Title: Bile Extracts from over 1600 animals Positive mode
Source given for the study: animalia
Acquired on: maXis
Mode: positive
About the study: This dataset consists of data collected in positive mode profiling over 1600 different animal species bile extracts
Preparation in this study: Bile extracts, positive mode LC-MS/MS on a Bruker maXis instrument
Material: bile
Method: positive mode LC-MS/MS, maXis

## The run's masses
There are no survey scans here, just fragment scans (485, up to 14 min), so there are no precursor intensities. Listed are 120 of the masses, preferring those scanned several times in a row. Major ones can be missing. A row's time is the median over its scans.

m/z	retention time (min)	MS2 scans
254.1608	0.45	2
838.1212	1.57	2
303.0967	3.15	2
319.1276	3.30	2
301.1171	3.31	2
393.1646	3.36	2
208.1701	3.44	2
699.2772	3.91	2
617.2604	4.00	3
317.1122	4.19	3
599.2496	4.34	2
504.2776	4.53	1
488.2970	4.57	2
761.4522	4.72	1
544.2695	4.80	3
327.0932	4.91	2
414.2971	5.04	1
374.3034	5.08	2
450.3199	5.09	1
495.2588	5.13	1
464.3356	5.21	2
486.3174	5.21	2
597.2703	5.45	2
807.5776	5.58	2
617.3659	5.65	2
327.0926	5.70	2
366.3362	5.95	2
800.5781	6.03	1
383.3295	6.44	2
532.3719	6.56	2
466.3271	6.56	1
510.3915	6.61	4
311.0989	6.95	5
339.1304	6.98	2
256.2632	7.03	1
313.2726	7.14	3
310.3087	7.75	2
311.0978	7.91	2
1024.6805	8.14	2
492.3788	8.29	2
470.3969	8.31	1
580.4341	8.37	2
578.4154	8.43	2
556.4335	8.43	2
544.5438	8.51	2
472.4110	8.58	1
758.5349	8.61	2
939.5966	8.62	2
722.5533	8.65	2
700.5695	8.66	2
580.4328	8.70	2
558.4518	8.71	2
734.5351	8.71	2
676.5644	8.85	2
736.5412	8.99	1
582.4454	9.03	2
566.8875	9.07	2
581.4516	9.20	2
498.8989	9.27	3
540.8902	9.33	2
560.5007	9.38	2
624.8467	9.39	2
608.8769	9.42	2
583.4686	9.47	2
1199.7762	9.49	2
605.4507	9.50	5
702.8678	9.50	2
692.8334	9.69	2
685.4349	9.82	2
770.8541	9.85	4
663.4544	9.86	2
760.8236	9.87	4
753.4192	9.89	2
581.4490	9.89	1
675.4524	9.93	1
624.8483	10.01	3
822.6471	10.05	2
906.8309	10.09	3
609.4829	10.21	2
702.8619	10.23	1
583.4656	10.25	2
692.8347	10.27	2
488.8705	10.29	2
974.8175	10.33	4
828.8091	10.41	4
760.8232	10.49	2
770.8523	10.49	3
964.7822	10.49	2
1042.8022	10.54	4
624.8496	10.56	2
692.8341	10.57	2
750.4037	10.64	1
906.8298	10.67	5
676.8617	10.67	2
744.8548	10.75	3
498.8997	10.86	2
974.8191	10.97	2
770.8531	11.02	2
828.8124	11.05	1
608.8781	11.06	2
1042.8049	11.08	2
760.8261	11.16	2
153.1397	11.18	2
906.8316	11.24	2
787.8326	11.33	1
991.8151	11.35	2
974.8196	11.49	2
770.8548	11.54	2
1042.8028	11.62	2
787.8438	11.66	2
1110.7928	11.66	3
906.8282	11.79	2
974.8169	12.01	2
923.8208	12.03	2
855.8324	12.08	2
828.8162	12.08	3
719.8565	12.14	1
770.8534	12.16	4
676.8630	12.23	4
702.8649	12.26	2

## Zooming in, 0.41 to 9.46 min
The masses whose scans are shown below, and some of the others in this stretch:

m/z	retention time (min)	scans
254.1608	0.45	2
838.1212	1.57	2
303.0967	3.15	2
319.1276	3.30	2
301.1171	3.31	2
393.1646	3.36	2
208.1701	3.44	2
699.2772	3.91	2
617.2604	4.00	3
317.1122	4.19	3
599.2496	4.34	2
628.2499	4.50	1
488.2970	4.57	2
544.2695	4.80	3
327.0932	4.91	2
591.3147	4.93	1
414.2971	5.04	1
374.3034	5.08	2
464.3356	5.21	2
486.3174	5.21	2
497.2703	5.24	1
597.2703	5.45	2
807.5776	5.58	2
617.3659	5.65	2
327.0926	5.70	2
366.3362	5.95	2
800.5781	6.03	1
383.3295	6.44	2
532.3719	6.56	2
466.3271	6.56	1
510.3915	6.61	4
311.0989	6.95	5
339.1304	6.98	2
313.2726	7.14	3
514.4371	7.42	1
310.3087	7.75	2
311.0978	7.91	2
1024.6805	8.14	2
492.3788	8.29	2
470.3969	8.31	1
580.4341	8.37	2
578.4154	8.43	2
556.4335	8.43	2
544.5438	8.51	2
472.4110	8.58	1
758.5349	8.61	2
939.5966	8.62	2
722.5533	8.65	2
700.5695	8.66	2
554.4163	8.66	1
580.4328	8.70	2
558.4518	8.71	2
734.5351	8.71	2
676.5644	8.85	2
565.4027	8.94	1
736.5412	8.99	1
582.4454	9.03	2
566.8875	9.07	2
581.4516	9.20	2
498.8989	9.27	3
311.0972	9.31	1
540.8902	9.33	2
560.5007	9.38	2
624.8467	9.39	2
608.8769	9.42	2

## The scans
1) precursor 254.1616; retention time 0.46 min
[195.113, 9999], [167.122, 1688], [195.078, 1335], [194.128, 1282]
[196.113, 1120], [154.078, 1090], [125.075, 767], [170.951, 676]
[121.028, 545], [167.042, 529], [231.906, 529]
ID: Tentatively Verpacamide A, NC(N)=NCCCC1NC(=O)C2CCCN2C1=O or a related isomer (C11H19N5O2, [M+H]+). This scan alone may not settle the call.
Assigned peaks: m/z 195.113 C10H15N2O2+ (CH5N3 lost) | m/z 121.028 C7H5O2+

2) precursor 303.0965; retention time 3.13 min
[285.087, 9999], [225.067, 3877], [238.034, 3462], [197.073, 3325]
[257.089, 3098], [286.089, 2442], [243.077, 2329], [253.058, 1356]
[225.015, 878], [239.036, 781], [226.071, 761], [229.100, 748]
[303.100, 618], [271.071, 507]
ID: Likely formula C15H14N2O5 ([M+H]+, ion C15H15N2O5+).
Assigned peaks: m/z 303.100 C15H15N2O5+ (precursor) | m/z 285.087 C15H13N2O4+ (H2O lost) | m/z 271.071 C14H11N2O4+ (CH4O lost) | m/z 243.077 C13H11N2O3+ (C2H4O2 lost) | m/z 229.100 C13H13N2O2+ (C2H2O3 lost) | m/z 225.067 C13H9N2O2+ (C2H6O3 lost)

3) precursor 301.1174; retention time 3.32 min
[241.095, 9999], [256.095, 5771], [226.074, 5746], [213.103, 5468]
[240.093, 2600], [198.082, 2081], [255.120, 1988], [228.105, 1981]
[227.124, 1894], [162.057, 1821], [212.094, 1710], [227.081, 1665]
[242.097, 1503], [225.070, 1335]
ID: Ion formula C16H17N2O4+; adduct and structure open. This scan alone may not settle the call. Some main peaks are unassigned, so the spectrum may be mixed.

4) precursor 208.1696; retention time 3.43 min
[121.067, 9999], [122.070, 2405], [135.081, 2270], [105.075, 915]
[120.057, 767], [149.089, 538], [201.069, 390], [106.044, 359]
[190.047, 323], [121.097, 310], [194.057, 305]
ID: Ion formula C13H22NO+; adduct and structure open. This scan alone may not settle the call. Some main peaks are unassigned, so the spectrum may be mixed.

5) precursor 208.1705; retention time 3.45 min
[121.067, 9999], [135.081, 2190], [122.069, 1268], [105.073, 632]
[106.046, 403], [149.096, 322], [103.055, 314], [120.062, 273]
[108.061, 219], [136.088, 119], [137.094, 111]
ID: Ion formula C13H22NO+; adduct and structure open. This scan alone may not settle the call. Some main peaks are unassigned, so the spectrum may be mixed.

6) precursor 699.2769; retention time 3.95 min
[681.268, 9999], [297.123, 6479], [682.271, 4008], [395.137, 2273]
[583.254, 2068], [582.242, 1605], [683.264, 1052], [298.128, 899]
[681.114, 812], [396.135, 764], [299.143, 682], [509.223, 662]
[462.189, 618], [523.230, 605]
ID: C35H34F3N10O3+ fits the precursor's mass; [M+H]+ of C35H33F3N10O3. Structure not assigned.
Assigned peaks: m/z 683.264 C35H32F3N9O3+• | m/z 681.268 C35H32F3N10O2+ (H2O lost)

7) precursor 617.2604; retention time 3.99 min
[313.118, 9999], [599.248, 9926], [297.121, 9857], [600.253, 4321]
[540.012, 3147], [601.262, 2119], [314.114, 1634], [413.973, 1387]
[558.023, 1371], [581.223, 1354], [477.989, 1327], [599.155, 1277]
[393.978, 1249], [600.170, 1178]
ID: Tentative formulas, best first: C32H40F2N2O6P+ 0.96. The first would be C32H39F2N2O6P as [M+H]+. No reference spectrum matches.

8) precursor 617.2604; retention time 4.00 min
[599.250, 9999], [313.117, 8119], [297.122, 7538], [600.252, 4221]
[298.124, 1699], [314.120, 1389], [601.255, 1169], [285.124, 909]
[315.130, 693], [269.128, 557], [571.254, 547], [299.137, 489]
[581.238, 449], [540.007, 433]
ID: Tentative formulas, best first: C33H37N4O8+ 0.09. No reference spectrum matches.

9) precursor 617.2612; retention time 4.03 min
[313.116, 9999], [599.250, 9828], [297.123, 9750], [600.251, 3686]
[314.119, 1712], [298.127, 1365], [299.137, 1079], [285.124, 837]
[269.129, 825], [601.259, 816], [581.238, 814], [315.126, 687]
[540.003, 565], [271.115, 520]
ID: Tentative formulas, best first: C36H38N2NaO6+ 0.28. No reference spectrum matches.

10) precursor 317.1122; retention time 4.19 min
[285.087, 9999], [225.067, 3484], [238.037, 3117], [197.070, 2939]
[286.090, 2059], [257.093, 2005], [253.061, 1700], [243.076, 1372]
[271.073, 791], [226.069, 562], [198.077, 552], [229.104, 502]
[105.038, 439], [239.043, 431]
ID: Likely formula C16H16N2O5 ([M+H]+, ion C16H17N2O5+).
Assigned peaks: m/z 285.087 C15H13N2O4+ (CH4O lost) | m/z 271.073 C14H11N2O4+ (C2H6O lost) | m/z 257.093 C14H13N2O3+ (C2H4O2 lost) | m/z 253.061 C14H9N2O3+ | m/z 243.076 C13H11N2O3+ (C3H6O2 lost) | m/z 225.067 C13H9N2O2+ (C3H8O3 lost) | m/z 198.077 C9H12NO4+ | m/z 197.070 C9H11NO4+•

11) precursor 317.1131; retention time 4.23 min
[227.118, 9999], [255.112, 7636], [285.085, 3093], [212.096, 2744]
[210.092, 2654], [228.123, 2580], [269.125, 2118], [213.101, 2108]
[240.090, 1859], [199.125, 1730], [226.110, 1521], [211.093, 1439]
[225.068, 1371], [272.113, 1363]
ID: Tentative composition C16H17N2O5+.
Ranked candidates for C16H16N2O5 [M+H]+: 4-methyl-6-morpholin-4-ylquinoline-2,3-dicarboxylic acid, Cc1c(C(=O)O)c(C(=O)O)nc2ccc(N3CCOCC3)cc12: 40% | other: 60%
Assigned peaks: m/z 240.090 C14H12N2O2+• | m/z 227.118 C14H15N2O+ (C2H2O4 lost) | m/z 226.110 C14H14N2O+• | m/z 225.068 C13H9N2O2+ (C3H8O3 lost) | m/z 212.096 C13H12N2O+• | m/z 210.092 C14H12NO+ | m/z 199.125 C13H15N2+

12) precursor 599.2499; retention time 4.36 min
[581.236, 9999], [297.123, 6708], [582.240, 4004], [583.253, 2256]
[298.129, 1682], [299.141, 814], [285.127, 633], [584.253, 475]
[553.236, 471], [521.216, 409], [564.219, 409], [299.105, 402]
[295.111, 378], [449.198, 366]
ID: Likely formula C33H34N4O7 ([M+H]+, ion C33H35N4O7+).

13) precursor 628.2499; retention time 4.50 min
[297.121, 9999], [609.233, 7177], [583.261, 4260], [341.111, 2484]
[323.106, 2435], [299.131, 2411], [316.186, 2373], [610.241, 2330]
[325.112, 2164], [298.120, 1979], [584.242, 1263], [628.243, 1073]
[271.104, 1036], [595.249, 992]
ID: Formula C31H36F2N5O5P ([M+H]+), rings plus double bonds: 16. No structure assigned.
Assigned peaks: m/z 610.241 C31H35F2N5O4P+ (H2O lost) | m/z 609.233 C31H34F2N5O4P+• | m/z 595.249 C31H37FN4O5P+ (FN lost) | m/z 584.242 C29H36FN5O5P+ (C2HF lost)

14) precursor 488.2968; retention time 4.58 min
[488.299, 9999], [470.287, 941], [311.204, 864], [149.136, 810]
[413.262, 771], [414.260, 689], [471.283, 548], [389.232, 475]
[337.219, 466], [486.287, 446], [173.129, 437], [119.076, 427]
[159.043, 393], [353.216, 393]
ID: Ion formula C26H43NNaO6+; adduct and structure open. This scan alone may not settle the call.

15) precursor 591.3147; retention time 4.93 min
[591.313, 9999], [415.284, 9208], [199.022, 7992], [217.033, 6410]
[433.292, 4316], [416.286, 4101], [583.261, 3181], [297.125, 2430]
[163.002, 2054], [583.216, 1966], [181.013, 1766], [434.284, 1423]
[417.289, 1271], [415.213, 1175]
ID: Tentative composition C30H48NaO10+. Likely class: Steroids and steroid derivatives.
Ranked candidates for C30H48O10 [M+Na]+: chenodeoxycholoyl-24-O-(beta-glucuronate), CC(CCC(=O)OC1OC(C(=O)O)C(O)C(O)C1O)C1CCC2C3C(O)CC4CC(O)CCC4(C)C3CCC12C: 5% | hyodeoxycholate 6-O-(beta-glucuronate), CC(CCC(=O)O)C1CCC2C3CC(OC4OC(C(=O)O)C(O)C(O)C4O)C4CC(O)CCC4(C)C3CCC12C: 5% | other: 90%
Assigned peaks: m/z 591.313 C30H48NaO10+ (precursor) | m/z 434.284 C29H38O3+• | m/z 433.292 C24H42NaO5+ | m/z 415.284 C24H40NaO4+ | m/z 415.213 C22H32NaO6+ | m/z 217.033 C6H10NaO7+ | m/z 199.022 C6H8NaO6+ | m/z 181.013 C8H5O5+

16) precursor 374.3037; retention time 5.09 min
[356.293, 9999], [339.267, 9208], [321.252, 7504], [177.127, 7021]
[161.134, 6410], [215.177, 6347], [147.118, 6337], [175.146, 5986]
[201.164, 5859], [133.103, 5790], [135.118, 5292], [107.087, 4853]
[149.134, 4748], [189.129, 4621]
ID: Tentative composition C24H40NO2+. This ion alone may not settle the call.

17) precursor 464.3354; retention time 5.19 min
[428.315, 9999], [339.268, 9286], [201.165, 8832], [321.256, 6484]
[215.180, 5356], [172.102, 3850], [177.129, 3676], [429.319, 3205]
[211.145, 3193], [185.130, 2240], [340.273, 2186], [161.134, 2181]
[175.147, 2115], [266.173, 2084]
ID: Ala-DCA, CC(NC(=O)CCC(C)C1CCC2C3CCC4CC(O)CCC4(C)C3CC(O)C12C)C(=O)O or a close isomer (C27H45NO5, [M+H]+).
Assigned peaks: m/z 428.315 C27H42NO3+ (2 H2O lost) | m/z 339.268 C24H35O+ | m/z 215.180 C16H23+ | m/z 201.165 C15H21+ | m/z 177.129 C12H17O+ | m/z 161.134 C12H17+

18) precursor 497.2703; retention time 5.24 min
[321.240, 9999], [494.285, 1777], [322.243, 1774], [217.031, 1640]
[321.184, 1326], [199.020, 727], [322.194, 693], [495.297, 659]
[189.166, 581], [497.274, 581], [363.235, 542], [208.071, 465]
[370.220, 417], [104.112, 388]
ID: Tentative composition C24H42NaO9+.
Assigned peaks: m/z 497.274 C24H42NaO9+ (precursor) | m/z 321.240 C18H34NaO3+

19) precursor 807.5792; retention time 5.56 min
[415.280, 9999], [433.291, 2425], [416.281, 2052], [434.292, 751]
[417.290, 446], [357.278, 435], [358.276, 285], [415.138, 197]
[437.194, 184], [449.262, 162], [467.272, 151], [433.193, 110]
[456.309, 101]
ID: Ion formula C48H80NaO8+; adduct and structure open.

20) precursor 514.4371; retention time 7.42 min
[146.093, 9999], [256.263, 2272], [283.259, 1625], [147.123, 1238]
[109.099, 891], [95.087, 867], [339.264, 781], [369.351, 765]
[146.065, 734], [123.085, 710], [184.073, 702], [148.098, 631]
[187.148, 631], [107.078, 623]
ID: Low-mass fragments fit 148.098 C6H14NO3+, 95.087 C7H11+. Tentative formulas, best first: C30H61NO3P+ 0.11. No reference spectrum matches.

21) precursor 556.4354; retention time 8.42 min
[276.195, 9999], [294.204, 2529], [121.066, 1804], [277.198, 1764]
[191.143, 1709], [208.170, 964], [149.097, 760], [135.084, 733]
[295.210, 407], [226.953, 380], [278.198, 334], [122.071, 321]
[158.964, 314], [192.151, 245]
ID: Low-mass fragments fit 149.097 C10H13O+, 121.066 C8H9O+. Formula: undetermined. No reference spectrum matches.

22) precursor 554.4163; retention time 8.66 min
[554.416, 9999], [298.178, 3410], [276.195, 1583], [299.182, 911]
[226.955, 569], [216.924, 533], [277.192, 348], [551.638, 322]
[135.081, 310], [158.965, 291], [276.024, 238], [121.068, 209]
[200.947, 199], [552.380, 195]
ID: Likely formula C33H57NO4 ([M+Na]+, ion C33H57NNaO4+).
Assigned peaks: m/z 554.416 C33H57NNaO4+ (precursor) | m/z 298.178 C17H25NNaO2+ | m/z 135.081 C9H11O+

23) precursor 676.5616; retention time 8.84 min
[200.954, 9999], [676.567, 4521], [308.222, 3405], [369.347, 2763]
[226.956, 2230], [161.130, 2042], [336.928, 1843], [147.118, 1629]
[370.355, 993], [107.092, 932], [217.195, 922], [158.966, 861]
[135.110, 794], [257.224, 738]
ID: Low-mass fragments fit 147.118 C11H15+. Formula: undetermined. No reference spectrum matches.

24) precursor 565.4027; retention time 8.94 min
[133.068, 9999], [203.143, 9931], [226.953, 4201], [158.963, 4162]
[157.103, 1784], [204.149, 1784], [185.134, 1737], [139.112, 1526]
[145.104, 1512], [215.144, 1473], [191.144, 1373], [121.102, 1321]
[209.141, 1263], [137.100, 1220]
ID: Ion formula C40H53O2+; adduct and structure open. Some main peaks are unassigned, so the spectrum may be mixed.

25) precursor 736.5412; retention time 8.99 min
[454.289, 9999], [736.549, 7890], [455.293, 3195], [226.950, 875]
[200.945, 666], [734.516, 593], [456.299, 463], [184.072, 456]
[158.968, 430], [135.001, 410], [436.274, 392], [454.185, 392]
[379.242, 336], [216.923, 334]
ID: Tentative composition C44H75NNaO6+. This scan alone may not settle the call.

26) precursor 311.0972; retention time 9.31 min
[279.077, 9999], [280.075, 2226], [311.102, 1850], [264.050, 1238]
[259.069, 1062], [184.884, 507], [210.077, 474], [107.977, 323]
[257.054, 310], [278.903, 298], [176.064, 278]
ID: [M+H]+ of C15H13F3N2O2; best candidate, uncertain: COC(=O)c1cccnc1Nc1cccc(C(F)(F)F)c1C.
Ranked candidates for C15H13F3N2O2 [M+H]+: COC(=O)c1cccnc1Nc1cccc(C(F)(F)F)c1C: 69% | other: 31%
Assigned peaks: m/z 311.102 C15H14F3N2O2+ (precursor) | m/z 279.077 C14H10F3N2O+ (CH4O lost) | m/z 264.050 C13H7F3N2O+•

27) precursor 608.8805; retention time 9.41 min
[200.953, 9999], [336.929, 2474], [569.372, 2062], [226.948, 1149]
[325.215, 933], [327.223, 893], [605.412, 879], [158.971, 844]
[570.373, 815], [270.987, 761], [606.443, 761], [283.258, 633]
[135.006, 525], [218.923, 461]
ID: Reads as inorganic or metal-containing ion.

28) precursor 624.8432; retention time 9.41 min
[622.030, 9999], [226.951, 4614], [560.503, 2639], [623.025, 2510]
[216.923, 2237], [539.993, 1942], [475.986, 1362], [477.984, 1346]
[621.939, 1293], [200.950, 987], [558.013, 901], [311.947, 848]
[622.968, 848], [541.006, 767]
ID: Reads as inorganic or metal-containing ion. This scan alone may not settle the call.

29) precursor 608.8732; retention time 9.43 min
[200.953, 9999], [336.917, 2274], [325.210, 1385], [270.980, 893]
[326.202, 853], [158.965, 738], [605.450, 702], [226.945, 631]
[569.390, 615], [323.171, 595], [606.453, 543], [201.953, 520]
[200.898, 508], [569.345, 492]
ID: Reads as inorganic or metal-containing ion. This scan alone may not settle the call.

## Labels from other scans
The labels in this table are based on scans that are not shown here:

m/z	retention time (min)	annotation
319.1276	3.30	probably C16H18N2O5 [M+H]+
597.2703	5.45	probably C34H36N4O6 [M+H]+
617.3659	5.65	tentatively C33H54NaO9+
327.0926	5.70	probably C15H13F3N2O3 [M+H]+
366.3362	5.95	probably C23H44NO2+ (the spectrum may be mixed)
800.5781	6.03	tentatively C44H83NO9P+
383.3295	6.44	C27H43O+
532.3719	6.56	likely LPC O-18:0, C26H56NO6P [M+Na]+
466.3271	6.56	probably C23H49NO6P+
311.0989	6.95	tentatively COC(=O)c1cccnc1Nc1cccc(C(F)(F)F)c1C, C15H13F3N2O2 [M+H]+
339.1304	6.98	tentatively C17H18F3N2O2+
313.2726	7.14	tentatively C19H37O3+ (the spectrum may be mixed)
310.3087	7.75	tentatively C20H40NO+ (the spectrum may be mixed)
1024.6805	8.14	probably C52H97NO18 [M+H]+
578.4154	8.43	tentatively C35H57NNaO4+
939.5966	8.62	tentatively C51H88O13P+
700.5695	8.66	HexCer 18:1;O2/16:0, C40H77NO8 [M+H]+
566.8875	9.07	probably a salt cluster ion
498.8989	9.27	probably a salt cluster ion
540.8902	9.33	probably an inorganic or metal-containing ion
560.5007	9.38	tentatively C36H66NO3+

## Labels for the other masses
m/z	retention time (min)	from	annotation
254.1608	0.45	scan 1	tentatively Verpacamide A or an isomer, C11H19N5O2 [M+H]+
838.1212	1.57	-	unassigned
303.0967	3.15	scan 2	probably C15H14N2O5 [M+H]+
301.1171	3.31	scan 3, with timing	probably [M+H-H2O]+ of the molecule that gives 319.1276 (C16H18N2O5)
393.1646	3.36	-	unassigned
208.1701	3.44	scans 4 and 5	probably C13H22NO+ (the spectrum may be mixed)
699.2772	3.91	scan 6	probably C35H33F3N10O3 [M+H]+
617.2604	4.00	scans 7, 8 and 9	unassigned
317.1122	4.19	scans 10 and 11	probably C16H16N2O5 [M+H]+
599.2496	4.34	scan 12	probably C33H34N4O7 [M+H]+
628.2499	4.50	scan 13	probably C31H36F2N5O5P [M+H]+
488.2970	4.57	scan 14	probably C26H43NNaO6+
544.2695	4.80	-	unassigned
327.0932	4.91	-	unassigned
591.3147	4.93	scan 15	tentatively C30H48NaO10+
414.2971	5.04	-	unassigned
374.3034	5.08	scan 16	tentatively C24H40NO2+
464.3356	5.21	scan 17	Ala-DCA or an isomer, C27H45NO5 [M+H]+
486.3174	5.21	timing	probably [M+Na]+ of the molecule that gives 464.3356 (Ala-DCA or an isomer)
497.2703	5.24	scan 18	tentatively C24H42NaO9+
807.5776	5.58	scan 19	probably C48H80NaO8+
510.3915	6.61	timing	probably [M+H]+ of the molecule that gives 532.3719 (likely LPC O-18:0)
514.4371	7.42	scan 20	unassigned
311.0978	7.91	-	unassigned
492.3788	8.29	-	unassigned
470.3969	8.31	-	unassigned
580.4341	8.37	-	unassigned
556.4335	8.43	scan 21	unassigned
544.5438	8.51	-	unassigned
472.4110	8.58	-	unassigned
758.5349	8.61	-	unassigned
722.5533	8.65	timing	probably [M+Na]+ of the molecule that gives 700.5695 (HexCer 18:1;O2/16:0)
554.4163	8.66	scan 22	probably C33H57NO4 [M+Na]+
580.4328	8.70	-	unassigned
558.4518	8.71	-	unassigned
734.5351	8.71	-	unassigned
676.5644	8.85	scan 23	unassigned
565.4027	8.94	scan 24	probably C40H53O2+ (the spectrum may be mixed)
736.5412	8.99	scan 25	tentatively C44H75NNaO6+
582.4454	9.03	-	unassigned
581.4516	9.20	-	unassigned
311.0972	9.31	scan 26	tentatively COC(=O)c1cccnc1Nc1cccc(C(F)(F)F)c1C, C15H13F3N2O2 [M+H]+
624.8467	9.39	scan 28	probably an inorganic or metal-containing ion
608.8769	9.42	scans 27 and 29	probably an inorganic or metal-containing ion

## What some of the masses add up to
- At 3.30 min, 2 masses probably come from one molecule, C16H18N2O5: 319.1276 [M+H]+ and 301.1171 [M+H-H2O]+.
- At 5.21 min, 2 masses probably come from one molecule, Ala-DCA or an isomer (C27H45NO5): 464.3356 [M+H]+ and 486.3174 [M+Na]+.
- At 6.56 min, 2 masses probably come from one molecule, likely LPC O-18:0 (C26H56NO6P): 532.3719 [M+Na]+ and 510.3915 [M+H]+.
- At 8.66 min, 2 masses probably come from one molecule, HexCer 18:1;O2/16:0 (C40H77NO8): 700.5695 [M+H]+ and 722.5533 [M+Na]+.